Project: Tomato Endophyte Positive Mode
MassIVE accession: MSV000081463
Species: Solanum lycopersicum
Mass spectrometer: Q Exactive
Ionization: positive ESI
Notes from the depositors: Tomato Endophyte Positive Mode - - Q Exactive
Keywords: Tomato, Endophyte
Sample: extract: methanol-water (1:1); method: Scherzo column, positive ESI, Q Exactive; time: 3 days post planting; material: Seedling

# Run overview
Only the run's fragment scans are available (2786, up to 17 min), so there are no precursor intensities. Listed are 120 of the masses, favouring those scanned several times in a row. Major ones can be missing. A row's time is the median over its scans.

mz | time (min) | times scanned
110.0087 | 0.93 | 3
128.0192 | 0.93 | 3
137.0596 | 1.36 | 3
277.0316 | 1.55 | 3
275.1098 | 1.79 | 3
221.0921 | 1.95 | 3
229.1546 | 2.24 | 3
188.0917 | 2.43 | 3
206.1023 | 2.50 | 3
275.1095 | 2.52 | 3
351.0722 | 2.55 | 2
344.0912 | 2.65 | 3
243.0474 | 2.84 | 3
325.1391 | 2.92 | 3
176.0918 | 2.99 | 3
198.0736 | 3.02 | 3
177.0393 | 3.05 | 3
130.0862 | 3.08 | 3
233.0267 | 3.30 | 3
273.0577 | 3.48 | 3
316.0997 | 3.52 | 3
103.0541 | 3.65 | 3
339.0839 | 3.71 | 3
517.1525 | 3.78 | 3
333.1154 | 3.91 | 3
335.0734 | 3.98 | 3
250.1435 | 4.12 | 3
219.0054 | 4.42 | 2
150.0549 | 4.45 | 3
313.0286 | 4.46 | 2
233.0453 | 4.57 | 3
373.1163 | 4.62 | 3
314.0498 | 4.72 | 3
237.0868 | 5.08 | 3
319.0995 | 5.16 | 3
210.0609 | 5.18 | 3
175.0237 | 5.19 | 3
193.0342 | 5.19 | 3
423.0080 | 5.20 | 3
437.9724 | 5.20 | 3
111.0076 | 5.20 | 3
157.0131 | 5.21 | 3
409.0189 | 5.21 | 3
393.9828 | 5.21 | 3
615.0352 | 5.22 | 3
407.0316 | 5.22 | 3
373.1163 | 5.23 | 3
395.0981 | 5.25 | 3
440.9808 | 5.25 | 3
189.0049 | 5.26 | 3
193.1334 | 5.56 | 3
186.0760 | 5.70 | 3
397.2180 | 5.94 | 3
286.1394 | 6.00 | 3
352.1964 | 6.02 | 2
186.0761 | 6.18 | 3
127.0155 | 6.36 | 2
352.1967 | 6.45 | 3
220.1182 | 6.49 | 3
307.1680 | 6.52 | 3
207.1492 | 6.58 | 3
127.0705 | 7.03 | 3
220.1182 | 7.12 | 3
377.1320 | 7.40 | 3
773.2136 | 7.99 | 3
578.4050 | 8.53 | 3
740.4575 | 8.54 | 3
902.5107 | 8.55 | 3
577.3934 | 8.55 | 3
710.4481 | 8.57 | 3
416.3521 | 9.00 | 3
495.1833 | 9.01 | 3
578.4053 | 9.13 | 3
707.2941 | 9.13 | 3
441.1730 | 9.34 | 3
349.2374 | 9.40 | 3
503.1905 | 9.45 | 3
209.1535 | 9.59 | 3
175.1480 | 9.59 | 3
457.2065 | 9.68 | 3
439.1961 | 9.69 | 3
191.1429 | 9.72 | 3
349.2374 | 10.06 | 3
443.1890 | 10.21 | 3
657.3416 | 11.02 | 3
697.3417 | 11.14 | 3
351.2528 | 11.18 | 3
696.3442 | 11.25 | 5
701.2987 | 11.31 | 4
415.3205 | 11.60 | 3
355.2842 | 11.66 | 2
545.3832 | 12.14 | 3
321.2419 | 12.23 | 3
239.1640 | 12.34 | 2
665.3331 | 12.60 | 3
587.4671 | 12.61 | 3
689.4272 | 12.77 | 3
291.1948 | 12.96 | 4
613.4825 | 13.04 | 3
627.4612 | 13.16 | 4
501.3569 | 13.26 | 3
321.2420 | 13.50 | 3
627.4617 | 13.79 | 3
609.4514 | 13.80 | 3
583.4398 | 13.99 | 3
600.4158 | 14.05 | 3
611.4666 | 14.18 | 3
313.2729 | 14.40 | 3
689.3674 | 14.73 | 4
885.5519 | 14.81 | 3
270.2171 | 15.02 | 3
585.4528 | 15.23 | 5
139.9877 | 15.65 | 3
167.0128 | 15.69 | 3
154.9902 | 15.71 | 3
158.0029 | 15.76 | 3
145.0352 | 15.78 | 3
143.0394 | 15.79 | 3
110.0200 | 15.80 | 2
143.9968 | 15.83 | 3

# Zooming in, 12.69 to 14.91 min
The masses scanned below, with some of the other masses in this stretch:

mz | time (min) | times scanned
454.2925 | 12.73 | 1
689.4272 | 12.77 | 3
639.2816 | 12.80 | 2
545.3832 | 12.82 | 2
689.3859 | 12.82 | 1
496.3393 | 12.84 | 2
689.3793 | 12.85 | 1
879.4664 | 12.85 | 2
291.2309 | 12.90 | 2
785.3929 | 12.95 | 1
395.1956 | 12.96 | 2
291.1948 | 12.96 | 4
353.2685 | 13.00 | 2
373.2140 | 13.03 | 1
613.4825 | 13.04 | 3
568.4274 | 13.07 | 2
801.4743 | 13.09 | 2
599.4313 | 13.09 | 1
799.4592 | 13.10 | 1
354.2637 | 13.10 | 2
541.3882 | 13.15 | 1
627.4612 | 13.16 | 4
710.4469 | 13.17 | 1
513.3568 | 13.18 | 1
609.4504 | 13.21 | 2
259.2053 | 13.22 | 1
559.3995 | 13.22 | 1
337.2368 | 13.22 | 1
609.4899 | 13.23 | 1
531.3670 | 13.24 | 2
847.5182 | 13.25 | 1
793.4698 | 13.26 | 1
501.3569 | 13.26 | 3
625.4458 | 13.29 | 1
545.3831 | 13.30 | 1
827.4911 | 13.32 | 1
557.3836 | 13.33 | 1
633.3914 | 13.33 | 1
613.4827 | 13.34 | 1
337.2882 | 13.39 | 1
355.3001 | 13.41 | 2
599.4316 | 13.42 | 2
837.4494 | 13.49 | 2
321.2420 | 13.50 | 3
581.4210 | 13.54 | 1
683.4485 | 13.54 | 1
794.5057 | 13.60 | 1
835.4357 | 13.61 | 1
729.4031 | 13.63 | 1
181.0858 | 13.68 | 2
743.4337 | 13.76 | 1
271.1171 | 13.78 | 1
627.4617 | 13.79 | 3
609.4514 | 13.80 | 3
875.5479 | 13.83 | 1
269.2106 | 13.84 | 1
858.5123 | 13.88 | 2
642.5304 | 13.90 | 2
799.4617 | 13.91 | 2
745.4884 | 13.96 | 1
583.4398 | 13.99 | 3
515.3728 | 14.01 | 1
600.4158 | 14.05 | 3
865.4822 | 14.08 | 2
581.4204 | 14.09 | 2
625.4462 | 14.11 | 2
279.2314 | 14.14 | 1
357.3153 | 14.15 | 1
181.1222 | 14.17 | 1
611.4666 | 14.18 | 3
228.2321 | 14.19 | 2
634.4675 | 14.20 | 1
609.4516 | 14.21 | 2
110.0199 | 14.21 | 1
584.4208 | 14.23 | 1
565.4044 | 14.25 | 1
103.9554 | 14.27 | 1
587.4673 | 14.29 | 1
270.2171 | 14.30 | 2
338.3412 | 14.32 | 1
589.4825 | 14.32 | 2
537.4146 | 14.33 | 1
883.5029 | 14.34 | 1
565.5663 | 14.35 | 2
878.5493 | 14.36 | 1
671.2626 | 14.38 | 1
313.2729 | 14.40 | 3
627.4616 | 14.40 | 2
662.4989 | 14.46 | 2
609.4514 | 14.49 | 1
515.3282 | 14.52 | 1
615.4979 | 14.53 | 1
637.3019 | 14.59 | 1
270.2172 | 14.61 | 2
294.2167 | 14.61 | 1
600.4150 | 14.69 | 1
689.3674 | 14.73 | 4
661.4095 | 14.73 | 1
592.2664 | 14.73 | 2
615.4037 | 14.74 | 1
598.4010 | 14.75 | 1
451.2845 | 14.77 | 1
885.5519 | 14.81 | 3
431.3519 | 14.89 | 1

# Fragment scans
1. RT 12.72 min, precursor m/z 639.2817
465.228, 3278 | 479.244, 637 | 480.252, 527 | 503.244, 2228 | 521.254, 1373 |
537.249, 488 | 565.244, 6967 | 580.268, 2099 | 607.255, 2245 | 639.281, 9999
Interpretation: Ion formula probably C36H39N4O7+. Confidence 0.61.
Annotated peaks:
m/z 639.281 precursor
m/z 607.255 C35H35N4O6+ (loss of CH4O)
m/z 565.244 C33H33N4O5+ (loss of C3H6O2)
m/z 537.249 C32H33N4O4+
m/z 480.252 C32H34NO3+

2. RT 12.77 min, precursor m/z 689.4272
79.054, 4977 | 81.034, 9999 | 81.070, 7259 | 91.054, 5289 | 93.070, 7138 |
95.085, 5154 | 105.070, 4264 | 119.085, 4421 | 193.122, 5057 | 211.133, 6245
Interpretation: Ion formula probably C39H61O10+. This ion alone may not settle the call. Confidence 0.69.
Annotated peaks:
m/z 211.133 C12H19O3+
m/z 193.122 C12H17O2+
m/z 119.085 C9H11+
m/z 105.070 C8H9+
m/z 95.085 C7H11+
m/z 93.070 C7H9+
m/z 91.054 C7H7+
m/z 81.070 C6H9+
m/z 81.034 C5H5O+
m/z 79.054 C6H7+

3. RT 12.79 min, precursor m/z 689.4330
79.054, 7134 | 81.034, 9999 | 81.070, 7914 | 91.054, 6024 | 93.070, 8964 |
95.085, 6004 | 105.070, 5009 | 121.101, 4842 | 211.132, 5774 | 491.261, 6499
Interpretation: Small ions: 121.101 C9H13+, 105.070 C8H9+, 95.085 C7H11+, 93.070 C7H9+, 91.054 C7H7+, 81.070 C6H9+, 81.034 C5H5O+, 79.054 C6H7+.

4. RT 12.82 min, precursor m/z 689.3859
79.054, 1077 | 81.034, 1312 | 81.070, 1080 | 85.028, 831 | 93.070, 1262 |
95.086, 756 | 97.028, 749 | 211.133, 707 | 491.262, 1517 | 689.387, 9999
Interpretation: Formula candidates: C36H58NaO11+, score 0.27. Small ions: 97.028 C5H5O2+, 95.086 C7H11+, 93.070 C7H9+, 85.028 C4H5O2+, 81.070 C6H9+, 81.034 C5H5O+, 79.054 C6H7+.

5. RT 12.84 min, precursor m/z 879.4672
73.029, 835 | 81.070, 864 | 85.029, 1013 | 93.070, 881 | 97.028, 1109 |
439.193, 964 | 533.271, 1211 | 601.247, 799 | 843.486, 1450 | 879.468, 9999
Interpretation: Small ions: 97.028 C5H5O2+, 93.070 C7H9+, 85.029 C4H5O2+, 81.070 C6H9+, 73.029 C3H5O2+.

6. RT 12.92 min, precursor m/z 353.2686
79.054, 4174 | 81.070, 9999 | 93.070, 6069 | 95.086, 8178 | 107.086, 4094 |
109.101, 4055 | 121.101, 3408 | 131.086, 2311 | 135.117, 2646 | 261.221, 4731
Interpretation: A weak lead: MG 18:3, C21H36O4, [M+H]+. Confidence 0.57.
Annotated peaks:
m/z 261.221 C18H29O+ (loss of C3H8O3)
m/z 135.117 C10H15+
m/z 131.086 C10H11+
m/z 121.101 C9H13+
m/z 109.101 C8H13+
m/z 107.086 C8H11+
m/z 95.086 C7H11+
m/z 93.070 C7H9+
m/z 81.070 C6H9+
m/z 79.054 C6H7+

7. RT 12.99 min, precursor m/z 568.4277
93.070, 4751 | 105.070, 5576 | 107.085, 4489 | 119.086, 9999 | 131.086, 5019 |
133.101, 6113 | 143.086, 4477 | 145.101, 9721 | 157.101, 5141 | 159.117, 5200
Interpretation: Formula candidates: C36H59NO2P+, score 0.16. Small ions: 159.117 C12H15+, 157.101 C12H13+, 145.101 C11H13+, 143.086 C11H11+, 133.101 C10H13+, 131.086 C10H11+, 119.086 C9H11+, 107.085 C8H11+, 105.070 C8H9+, 93.070 C7H9+.

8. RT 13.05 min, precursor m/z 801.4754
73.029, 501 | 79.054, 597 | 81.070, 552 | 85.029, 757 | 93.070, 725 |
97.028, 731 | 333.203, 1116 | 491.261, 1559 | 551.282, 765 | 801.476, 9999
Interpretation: C43H70NaO12+; most likely C43H70O12 as [M+Na]+. No structure assigned. Confidence 0.74.
Annotated peaks:
m/z 801.476 precursor
m/z 551.282 C27H44NaO10+
m/z 491.261 C25H40NaO8+
m/z 333.203 C18H30NaO4+
m/z 97.028 C5H5O2+
m/z 93.070 C7H9+
m/z 85.029 C4H5O2+
m/z 81.070 C6H9+
m/z 79.054 C6H7+
m/z 73.029 C3H5O2+

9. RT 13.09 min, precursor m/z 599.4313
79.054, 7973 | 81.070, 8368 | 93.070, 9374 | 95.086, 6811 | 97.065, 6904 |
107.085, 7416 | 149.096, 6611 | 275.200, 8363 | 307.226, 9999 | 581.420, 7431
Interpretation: Formula candidates: C37H59O6+, score 0.88. Assuming C37H59O6+: fragment formulas: 581.420 C37H57O5+, 307.226 C19H31O3+, 275.200 C18H27O2+, 149.096 C10H13O+, 107.085 C8H11+, 97.065 C6H9O+, 95.086 C7H11+, 93.070 C7H9+, 81.070 C6H9+, 79.054 C6H7+. Precursor loses H2O to 581.420.

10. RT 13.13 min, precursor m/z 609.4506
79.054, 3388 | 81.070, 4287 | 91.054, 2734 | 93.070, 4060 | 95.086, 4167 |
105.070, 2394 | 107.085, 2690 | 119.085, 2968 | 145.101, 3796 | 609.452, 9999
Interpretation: Ion formula probably C39H61O5+. Confidence 0.74.
Annotated peaks:
m/z 609.452 precursor
m/z 145.101 C11H13+
m/z 119.085 C9H11+
m/z 107.085 C8H11+
m/z 105.070 C8H9+
m/z 95.086 C7H11+
m/z 93.070 C7H9+
m/z 91.054 C7H7+
m/z 81.070 C6H9+
m/z 79.054 C6H7+

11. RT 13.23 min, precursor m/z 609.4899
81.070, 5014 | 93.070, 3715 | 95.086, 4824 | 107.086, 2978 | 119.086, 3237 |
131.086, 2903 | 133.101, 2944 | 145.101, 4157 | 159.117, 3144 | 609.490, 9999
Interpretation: Ion formula probably C40H65O4+. This scan alone may not settle the call. Confidence 0.52.
Annotated peaks:
m/z 609.490 precursor
m/z 159.117 C12H15+
m/z 145.101 C11H13+
m/z 133.101 C10H13+
m/z 131.086 C10H11+
m/z 119.086 C9H11+
m/z 107.086 C8H11+
m/z 95.086 C7H11+
m/z 93.070 C7H9+
m/z 81.070 C6H9+

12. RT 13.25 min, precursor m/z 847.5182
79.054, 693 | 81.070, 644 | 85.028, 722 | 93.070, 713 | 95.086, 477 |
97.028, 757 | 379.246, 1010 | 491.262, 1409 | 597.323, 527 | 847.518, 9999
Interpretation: Ion formula probably C45H76NaO13+. This scan alone may not settle the call. Confidence 0.72.
Annotated peaks:
m/z 847.518 precursor
m/z 597.323 C29H50NaO11+
m/z 491.262 C25H40NaO8+
m/z 379.246 C20H36NaO5+
m/z 97.028 C5H5O2+
m/z 95.086 C7H11+
m/z 93.070 C7H9+
m/z 85.028 C4H5O2+
m/z 81.070 C6H9+
m/z 79.054 C6H7+

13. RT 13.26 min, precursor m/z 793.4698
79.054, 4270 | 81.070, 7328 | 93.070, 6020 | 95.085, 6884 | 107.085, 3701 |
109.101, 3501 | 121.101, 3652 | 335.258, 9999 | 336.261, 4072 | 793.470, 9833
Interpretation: Small ions: 121.101 C9H13+, 109.101 C8H13+, 107.085 C8H11+, 95.085 C7H11+, 93.070 C7H9+, 81.070 C6H9+, 79.054 C6H7+.

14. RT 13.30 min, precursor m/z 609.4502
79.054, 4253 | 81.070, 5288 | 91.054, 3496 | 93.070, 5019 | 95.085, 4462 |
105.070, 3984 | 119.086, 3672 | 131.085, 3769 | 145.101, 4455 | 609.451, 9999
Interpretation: Ion formula probably C39H61O5+. Confidence 0.74.
Annotated peaks:
m/z 609.451 precursor
m/z 145.101 C11H13+
m/z 131.085 C10H11+
m/z 119.086 C9H11+
m/z 105.070 C8H9+
m/z 95.085 C7H11+
m/z 93.070 C7H9+
m/z 91.054 C7H7+
m/z 81.070 C6H9+
m/z 79.054 C6H7+

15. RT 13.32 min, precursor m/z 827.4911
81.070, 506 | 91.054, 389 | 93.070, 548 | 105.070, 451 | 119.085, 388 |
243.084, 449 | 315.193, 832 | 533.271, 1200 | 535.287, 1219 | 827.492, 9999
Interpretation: Small ions: 119.085 C9H11+, 105.070 C8H9+, 93.070 C7H9+, 91.054 C7H7+, 81.070 C6H9+.

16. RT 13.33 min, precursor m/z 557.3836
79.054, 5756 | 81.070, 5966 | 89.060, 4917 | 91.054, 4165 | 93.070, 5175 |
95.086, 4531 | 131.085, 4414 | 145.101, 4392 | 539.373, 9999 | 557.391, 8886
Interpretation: Precursor loses H2O to 539.373. Small ions: 145.101 C11H13+, 131.085 C10H11+, 95.086 C7H11+, 93.070 C7H9+, 91.054 C7H7+, 89.060 C4H9O2+, 81.070 C6H9+, 79.054 C6H7+.

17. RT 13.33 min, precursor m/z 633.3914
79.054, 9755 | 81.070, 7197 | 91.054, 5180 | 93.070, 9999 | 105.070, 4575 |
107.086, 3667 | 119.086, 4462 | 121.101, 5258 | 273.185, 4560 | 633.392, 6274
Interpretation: Formula candidates: C36H58O7P+, score 0.58. The first would be C36H57O7P as [M+H]+. Assuming C36H58O7P+: fragments: 273.185 C18H25O2+, 121.101 C9H13+, 119.086 C9H11+, 107.086 C8H11+, 105.070 C8H9+, 93.070 C7H9+, 91.054 C7H7+, 81.070 C6H9+, 79.054 C6H7+.

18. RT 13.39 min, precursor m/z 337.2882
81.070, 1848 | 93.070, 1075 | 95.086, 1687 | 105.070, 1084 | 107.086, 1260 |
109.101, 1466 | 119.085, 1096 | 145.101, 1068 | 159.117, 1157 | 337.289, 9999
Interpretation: Ion formula probably C25H37+. Confidence 0.77.
Annotated peaks:
m/z 337.289 precursor
m/z 159.117 C12H15+
m/z 145.101 C11H13+
m/z 119.085 C9H11+
m/z 109.101 C8H13+
m/z 107.086 C8H11+
m/z 105.070 C8H9+
m/z 95.086 C7H11+
m/z 93.070 C7H9+
m/z 81.070 C6H9+

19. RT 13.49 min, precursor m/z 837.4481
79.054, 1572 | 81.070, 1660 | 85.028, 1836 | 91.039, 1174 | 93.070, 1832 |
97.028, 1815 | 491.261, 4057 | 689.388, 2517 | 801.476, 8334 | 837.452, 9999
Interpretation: Small ions: 97.028 C5H5O2+, 93.070 C7H9+, 91.039 C3H7O3+, 85.028 C4H5O2+, 81.070 C6H9+, 79.054 C6H7+.

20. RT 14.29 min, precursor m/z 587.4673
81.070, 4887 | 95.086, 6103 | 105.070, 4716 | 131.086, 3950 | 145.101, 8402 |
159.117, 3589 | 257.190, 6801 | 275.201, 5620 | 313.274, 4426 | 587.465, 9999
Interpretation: Ion formula probably C37H63O5+. This scan alone may not settle the call. Confidence 0.88.
Annotated peaks:
m/z 587.465 precursor
m/z 313.274 C19H37O3+
m/z 275.201 C18H27O2+
m/z 257.190 C18H25O+
m/z 159.117 C12H15+
m/z 145.101 C11H13+
m/z 131.086 C10H11+
m/z 105.070 C8H9+
m/z 95.086 C7H11+
m/z 81.070 C6H9+

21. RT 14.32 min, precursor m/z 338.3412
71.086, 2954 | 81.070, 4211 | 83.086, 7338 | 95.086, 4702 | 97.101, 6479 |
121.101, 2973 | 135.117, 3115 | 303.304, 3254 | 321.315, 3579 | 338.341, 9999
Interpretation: C22H44NO+; most likely C22H43NO as [M+H]+. No structure assigned. Confidence 0.98.
Annotated peaks:
m/z 338.341 precursor
m/z 321.315 C22H41O+ (loss of NH3)
m/z 303.304 C22H39+ (loss of H2O + NH3)
m/z 135.117 C10H15+
m/z 121.101 C9H13+
m/z 97.101 C7H13+
m/z 95.086 C7H11+
m/z 83.086 C6H11+
m/z 81.070 C6H9+
m/z 71.086 C5H11+

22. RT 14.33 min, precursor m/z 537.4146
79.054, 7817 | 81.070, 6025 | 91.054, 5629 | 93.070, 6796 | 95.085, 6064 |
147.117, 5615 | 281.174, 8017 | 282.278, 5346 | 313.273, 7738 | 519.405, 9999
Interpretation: Ion formula probably C32H57O6+. Confidence 0.78.
Annotated peaks:
m/z 519.405 C32H55O5+ (loss of H2O)
m/z 313.273 C19H37O3+
m/z 281.174 C16H25O4+
m/z 147.117 C11H15+
m/z 95.085 C7H11+
m/z 93.070 C7H9+
m/z 91.054 C7H7+
m/z 81.070 C6H9+
m/z 79.054 C6H7+

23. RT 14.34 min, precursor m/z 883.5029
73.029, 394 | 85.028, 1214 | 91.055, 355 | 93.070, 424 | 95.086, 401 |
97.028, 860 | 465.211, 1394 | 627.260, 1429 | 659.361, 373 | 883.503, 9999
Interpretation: C44H76NaO16+; most likely C44H76O16 as [M+Na]+. No structure assigned. Confidence 0.77.
Annotated peaks:
m/z 883.503 precursor
m/z 627.260 C28H44NaO14+
m/z 97.028 C5H5O2+
m/z 95.086 C7H11+
m/z 93.070 C7H9+
m/z 91.055 C7H7+
m/z 85.028 C4H5O2+
m/z 73.029 C3H5O2+

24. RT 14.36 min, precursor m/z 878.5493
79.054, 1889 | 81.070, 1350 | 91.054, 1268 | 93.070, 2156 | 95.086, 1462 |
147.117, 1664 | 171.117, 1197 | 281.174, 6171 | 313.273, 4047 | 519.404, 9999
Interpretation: Elutes with scan 23, and together they fit one molecule, C44H76O16, as [M+Na]+ there and [M+NH4]+ here. The ion is then C44H80NO16+.
Annotated peaks:
m/z 519.404 C32H55O5+
m/z 313.273 C19H37O3+
m/z 281.174 C16H25O4+
m/z 171.117 C13H15+
m/z 147.117 C11H15+
m/z 95.086 C7H11+
m/z 93.070 C7H9+
m/z 91.054 C7H7+
m/z 81.070 C6H9+
m/z 79.054 C6H7+

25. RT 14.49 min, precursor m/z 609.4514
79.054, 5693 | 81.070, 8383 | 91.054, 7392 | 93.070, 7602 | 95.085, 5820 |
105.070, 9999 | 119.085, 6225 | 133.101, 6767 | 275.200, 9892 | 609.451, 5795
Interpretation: Ion formula probably C39H61O5+. Confidence 0.81.
Annotated peaks:
m/z 609.451 precursor
m/z 275.200 C18H27O2+
m/z 133.101 C10H13+
m/z 119.085 C9H11+
m/z 105.070 C8H9+
m/z 95.085 C7H11+
m/z 93.070 C7H9+
m/z 91.054 C7H7+
m/z 81.070 C6H9+
m/z 79.054 C6H7+

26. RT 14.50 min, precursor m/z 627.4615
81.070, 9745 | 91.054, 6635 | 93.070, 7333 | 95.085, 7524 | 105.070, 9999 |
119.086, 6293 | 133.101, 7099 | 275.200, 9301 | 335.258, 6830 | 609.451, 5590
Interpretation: Ion formula probably C37H64NaO6+.
Annotated peaks:
m/z 609.451 C37H62NaO5+ (loss of H2O)
m/z 335.258 C21H35O3+
m/z 275.200 C18H27O2+
m/z 133.101 C10H13+
m/z 119.086 C9H11+
m/z 105.070 C8H9+
m/z 95.085 C7H11+
m/z 93.070 C7H9+
m/z 91.054 C7H7+
m/z 81.070 C6H9+

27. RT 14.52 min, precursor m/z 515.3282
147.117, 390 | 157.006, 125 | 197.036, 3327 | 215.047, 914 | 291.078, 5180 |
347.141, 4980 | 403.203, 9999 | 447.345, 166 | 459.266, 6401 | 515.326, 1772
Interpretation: C31H48O4P+; most likely C31H47O4P as [M+H]+. No structure assigned. Confidence 0.82.
Annotated peaks:
m/z 515.326 precursor
m/z 459.266 C27H40O4P+ (loss of C4H8)
m/z 403.203 C23H32O4P+
m/z 347.141 C19H24O4P+
m/z 291.078 C15H16O4P+
m/z 215.047 C9H12O4P+
m/z 197.036 C9H10O3P+

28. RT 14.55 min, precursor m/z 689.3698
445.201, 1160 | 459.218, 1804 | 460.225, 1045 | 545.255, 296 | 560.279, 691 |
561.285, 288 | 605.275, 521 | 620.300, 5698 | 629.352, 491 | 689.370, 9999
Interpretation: Ion formula probably C42H49N4O5+. Confidence 0.50.
Annotated peaks:
m/z 689.370 precursor
m/z 620.300 C37H40N4O5+•
m/z 605.275 C36H37N4O5+ (loss of C6H12)
m/z 560.279 C37H38NO4+
m/z 545.255 C34H33N4O3+

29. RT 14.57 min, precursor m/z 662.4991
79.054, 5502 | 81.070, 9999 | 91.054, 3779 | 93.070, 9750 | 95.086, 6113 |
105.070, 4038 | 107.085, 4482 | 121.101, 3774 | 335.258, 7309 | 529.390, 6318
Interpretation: Ion formula probably C39H68NO7+.
Annotated peaks:
m/z 529.390 C33H53O5+
m/z 335.258 C21H35O3+
m/z 121.101 C9H13+
m/z 107.085 C8H11+
m/z 105.070 C8H9+
m/z 95.086 C7H11+
m/z 93.070 C7H9+
m/z 91.054 C7H7+
m/z 81.070 C6H9+
m/z 79.054 C6H7+

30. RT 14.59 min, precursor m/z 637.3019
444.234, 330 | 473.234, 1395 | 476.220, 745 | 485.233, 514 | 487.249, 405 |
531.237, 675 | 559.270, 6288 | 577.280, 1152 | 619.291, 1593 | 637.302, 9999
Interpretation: Ion formula probably C37H41N4O6+. Confidence 0.74. Class: Tetrapyrroles and derivatives. This scan alone may not settle the call.
Annotated peaks:
m/z 637.302 precursor
m/z 619.291 C37H39N4O5+ (loss of H2O)
m/z 577.280 C35H37N4O4+ (loss of C2H4O2)
m/z 559.270 C35H35N4O3+ (loss of C2H6O3)
m/z 531.237 C30H33N3O6+•

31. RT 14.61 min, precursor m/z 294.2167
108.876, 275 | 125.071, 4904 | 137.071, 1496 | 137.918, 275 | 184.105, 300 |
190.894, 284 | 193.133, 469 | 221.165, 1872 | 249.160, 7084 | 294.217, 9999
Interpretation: Formula candidates: C16H28N3O2+, score 0.40. Precursor loses C2H7N to 249.160. Small ions: 137.071 C7H9N2O+, 125.071 C6H9N2O+.

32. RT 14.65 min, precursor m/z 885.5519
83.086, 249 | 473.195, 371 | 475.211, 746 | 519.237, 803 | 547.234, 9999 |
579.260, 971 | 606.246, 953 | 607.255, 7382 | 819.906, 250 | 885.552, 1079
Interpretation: [M+H]+ of C55H72N4O6; a weak lead is Pheophytin-b, C=Cc1c(C)c2cc3nc(c4c5[nH]c(cc6nc(cc1[nH]2)C(C=O)=C6CC)c(C)c5C(=O)C4C(=O)OC)C(CCC(=O)OCC=C(C)CCCC(C)CCCC(C)CCCC(C)C)C3C or something close to it. Confidence 0.65.
Annotated peaks:
m/z 885.552 precursor
m/z 607.255 C35H35N4O6+
m/z 579.260 C34H35N4O5+
m/z 547.234 C33H31N4O4+

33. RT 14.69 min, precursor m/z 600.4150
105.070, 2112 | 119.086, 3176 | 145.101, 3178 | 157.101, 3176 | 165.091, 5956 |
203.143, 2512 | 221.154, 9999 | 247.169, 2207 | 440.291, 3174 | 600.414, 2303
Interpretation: Small ions: 157.101 C12H13+, 145.101 C11H13+, 119.086 C9H11+, 105.070 C8H9+.

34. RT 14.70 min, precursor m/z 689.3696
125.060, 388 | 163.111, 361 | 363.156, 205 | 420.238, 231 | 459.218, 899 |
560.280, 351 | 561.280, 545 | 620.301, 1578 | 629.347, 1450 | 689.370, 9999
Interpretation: Precursor loses C2H4O2 to 629.347. Small ions: 163.111 C11H15O+, 125.060 C7H9O2+.

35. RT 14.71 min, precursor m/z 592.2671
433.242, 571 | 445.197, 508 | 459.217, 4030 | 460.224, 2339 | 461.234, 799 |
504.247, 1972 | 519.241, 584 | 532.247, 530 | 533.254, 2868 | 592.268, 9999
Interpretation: Precursor loses C2H4O2 to 532.247, C5H8O4 to 460.224.

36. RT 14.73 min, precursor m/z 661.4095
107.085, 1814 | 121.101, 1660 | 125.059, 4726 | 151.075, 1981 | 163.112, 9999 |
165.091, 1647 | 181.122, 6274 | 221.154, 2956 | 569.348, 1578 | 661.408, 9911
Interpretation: Formula candidates: C41H57O7+, score 0.74. The first would be C41H56O7 as [M+H]+. Assuming C41H57O7+: fragment formulas: 569.348 C34H49O7+, 221.154 C14H21O2+, 181.122 C11H17O2+, 165.091 C10H13O2+, 163.112 C11H15O+, 151.075 C9H11O2+, 125.059 C7H9O2+, 121.101 C9H13+, 107.085 C8H11+.

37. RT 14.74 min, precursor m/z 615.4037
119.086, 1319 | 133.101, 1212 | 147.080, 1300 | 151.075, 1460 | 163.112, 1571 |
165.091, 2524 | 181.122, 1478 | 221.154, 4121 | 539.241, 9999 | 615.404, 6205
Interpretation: Small ions: 163.112 C11H15O+, 133.101 C10H13+, 119.086 C9H11+.

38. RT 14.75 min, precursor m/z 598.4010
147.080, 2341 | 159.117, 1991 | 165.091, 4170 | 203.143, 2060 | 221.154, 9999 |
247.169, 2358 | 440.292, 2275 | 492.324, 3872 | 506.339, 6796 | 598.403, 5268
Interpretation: Formula candidates: C36H57NO4P+, score 0.15. Small ions: 159.117 C12H15+.

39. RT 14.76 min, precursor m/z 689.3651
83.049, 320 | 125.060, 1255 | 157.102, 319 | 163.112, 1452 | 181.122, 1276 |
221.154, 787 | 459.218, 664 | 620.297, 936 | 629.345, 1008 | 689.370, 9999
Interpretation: Formula candidates: C39H54NaO9+, score 0.21. Precursor loses C2H4O2 to 629.345. Small ions: 163.112 C11H15O+, 157.102 C12H13+, 125.060 C7H9O2+, 83.049 C5H7O+.

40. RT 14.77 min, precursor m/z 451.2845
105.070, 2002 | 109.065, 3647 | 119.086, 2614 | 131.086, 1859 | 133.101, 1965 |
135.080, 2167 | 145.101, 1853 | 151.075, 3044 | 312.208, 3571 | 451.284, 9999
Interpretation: Ion formula probably C29H39O4+. Confidence 0.78.
Annotated peaks:
m/z 451.284 precursor
m/z 312.208 C21H28O2+•
m/z 151.075 C9H11O2+
m/z 145.101 C11H13+
m/z 135.080 C9H11O+
m/z 133.101 C10H13+
m/z 131.086 C10H11+
m/z 119.086 C9H11+
m/z 109.065 C7H9O+
m/z 105.070 C8H9+

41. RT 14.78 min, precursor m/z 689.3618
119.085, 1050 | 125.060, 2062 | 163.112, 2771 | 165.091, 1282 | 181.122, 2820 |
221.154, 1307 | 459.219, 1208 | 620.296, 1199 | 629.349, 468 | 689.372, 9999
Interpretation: Small ions: 163.112 C11H15O+, 125.060 C7H9O2+, 119.085 C9H11+.

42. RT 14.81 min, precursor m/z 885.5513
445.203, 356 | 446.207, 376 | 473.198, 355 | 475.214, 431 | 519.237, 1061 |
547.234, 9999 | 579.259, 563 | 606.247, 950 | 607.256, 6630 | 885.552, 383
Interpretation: [M+H]+ of C55H72N4O6; a weak lead is Pheophytin-b, C=Cc1c(C)c2cc3nc(c4c5[nH]c(cc6nc(cc1[nH]2)C(C=O)=C6CC)c(C)c5C(=O)C4C(=O)OC)C(CCC(=O)OCC=C(C)CCCC(C)CCCC(C)CCCC(C)C)C3C or something close to it. Confidence 0.65.
Annotated peaks:
m/z 885.552 precursor
m/z 607.256 C35H35N4O6+
m/z 579.259 C34H35N4O5+
m/z 547.234 C33H31N4O4+
m/z 519.237 C32H31N4O3+
m/z 475.214 C30H27N4O2+

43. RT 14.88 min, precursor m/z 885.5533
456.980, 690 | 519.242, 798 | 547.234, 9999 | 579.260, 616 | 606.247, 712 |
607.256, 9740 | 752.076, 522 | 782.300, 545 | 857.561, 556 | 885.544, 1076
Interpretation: [M+H]+ of C55H72N4O6; a weak lead is Pheophytin-b, C=Cc1c(C)c2cc3nc(c4c5[nH]c(cc6nc(cc1[nH]2)C(C=O)=C6CC)c(C)c5C(=O)C4C(=O)OC)C(CCC(=O)OCC=C(C)CCCC(C)CCCC(C)CCCC(C)C)C3C or something close to it. Confidence 0.65.
Annotated peaks:
m/z 885.544 precursor
m/z 857.561 C54H73N4O5+ (loss of CO)
m/z 607.256 C35H35N4O6+
m/z 579.260 C34H35N4O5+
m/z 547.234 C33H31N4O4+

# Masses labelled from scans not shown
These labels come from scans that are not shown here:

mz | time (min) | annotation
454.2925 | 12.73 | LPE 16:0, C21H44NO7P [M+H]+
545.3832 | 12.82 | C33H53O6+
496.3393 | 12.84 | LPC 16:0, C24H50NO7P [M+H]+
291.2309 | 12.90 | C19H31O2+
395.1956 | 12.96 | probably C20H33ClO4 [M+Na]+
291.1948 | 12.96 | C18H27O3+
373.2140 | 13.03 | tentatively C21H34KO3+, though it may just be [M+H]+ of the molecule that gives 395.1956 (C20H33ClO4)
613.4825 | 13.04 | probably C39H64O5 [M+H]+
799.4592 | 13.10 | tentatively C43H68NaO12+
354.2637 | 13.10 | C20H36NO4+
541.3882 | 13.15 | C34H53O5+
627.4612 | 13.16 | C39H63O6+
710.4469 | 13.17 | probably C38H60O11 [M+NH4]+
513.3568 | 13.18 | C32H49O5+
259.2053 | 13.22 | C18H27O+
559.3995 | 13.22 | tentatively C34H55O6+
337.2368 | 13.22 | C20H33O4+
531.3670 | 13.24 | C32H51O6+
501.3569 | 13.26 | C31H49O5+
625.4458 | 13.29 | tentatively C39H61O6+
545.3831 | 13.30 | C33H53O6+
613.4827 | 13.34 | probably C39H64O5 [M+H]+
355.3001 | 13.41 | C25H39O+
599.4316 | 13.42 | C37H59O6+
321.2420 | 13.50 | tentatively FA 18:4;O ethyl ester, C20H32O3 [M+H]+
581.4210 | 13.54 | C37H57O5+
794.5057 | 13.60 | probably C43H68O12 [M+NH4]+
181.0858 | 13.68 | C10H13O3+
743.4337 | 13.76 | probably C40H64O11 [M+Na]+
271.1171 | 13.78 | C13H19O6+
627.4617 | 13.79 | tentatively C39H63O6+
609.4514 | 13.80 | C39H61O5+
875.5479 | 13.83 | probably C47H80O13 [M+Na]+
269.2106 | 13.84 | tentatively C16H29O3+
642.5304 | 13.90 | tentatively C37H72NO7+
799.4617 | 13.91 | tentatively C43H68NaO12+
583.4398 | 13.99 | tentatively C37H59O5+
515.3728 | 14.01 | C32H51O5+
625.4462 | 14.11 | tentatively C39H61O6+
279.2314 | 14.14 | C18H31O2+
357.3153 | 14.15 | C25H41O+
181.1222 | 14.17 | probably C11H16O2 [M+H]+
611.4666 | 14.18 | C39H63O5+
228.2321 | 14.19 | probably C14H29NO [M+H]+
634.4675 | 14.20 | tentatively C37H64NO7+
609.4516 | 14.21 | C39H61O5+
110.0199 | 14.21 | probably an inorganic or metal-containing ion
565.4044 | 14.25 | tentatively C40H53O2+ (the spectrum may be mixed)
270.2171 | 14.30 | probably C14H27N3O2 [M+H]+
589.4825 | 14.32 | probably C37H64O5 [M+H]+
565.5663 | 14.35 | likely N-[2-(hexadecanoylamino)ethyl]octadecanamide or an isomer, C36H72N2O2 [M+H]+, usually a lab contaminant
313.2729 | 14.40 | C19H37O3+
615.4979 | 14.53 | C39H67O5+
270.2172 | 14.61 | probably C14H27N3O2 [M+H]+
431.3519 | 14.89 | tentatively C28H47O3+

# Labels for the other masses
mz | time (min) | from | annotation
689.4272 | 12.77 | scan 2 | tentatively C39H61O10+
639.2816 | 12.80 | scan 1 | tentatively C36H39N4O7+
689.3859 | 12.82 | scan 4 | no label
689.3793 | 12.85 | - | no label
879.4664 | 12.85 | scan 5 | no label
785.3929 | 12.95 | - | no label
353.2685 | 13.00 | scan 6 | tentatively MG 18:3, C21H36O4 [M+H]+
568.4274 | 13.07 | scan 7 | no label
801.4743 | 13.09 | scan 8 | probably C43H70O12 [M+Na]+
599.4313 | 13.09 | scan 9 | no label
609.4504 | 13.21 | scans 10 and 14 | tentatively C39H61O5+
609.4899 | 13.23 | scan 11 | tentatively C40H65O4+
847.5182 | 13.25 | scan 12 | tentatively C45H76NaO13+
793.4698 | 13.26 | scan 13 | no label
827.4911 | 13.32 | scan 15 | no label
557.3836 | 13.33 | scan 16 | no label
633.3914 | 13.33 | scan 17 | no label
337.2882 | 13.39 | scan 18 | tentatively C25H37+
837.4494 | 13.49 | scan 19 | no label
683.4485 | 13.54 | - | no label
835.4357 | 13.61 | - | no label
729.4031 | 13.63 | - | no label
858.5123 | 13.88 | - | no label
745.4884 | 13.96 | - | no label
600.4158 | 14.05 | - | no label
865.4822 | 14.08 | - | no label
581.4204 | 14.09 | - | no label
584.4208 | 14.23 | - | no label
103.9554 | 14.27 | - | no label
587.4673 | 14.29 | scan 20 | tentatively C37H63O5+
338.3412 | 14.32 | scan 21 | probably C22H43NO [M+H]+
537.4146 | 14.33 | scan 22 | tentatively C32H57O6+
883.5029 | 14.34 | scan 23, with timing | probably [M+Na]+ of the molecule that gives 878.5493 (C44H76O16)
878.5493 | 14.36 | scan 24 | probably C44H76O16 [M+NH4]+
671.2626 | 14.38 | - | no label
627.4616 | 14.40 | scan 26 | tentatively C37H64NaO6+
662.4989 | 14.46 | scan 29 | tentatively C39H68NO7+
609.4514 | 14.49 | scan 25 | tentatively C39H61O5+
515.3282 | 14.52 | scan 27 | probably C31H47O4P [M+H]+
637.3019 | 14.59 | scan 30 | tentatively C37H41N4O6+
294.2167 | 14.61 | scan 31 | no label
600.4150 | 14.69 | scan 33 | no label
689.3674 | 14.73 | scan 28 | tentatively C42H49N4O5+
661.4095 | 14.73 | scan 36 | no label
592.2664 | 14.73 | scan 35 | no label
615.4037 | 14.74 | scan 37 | no label
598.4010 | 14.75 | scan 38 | no label
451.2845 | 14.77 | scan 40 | tentatively C29H39O4+
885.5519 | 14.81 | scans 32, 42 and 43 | tentatively Pheophytin-b or an isomer, C55H72N4O6 [M+H]+

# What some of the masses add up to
- At 14.36 min, 2 masses probably come from one molecule, C44H76O16: 878.5493 [M+NH4]+ and 883.5029 [M+Na]+.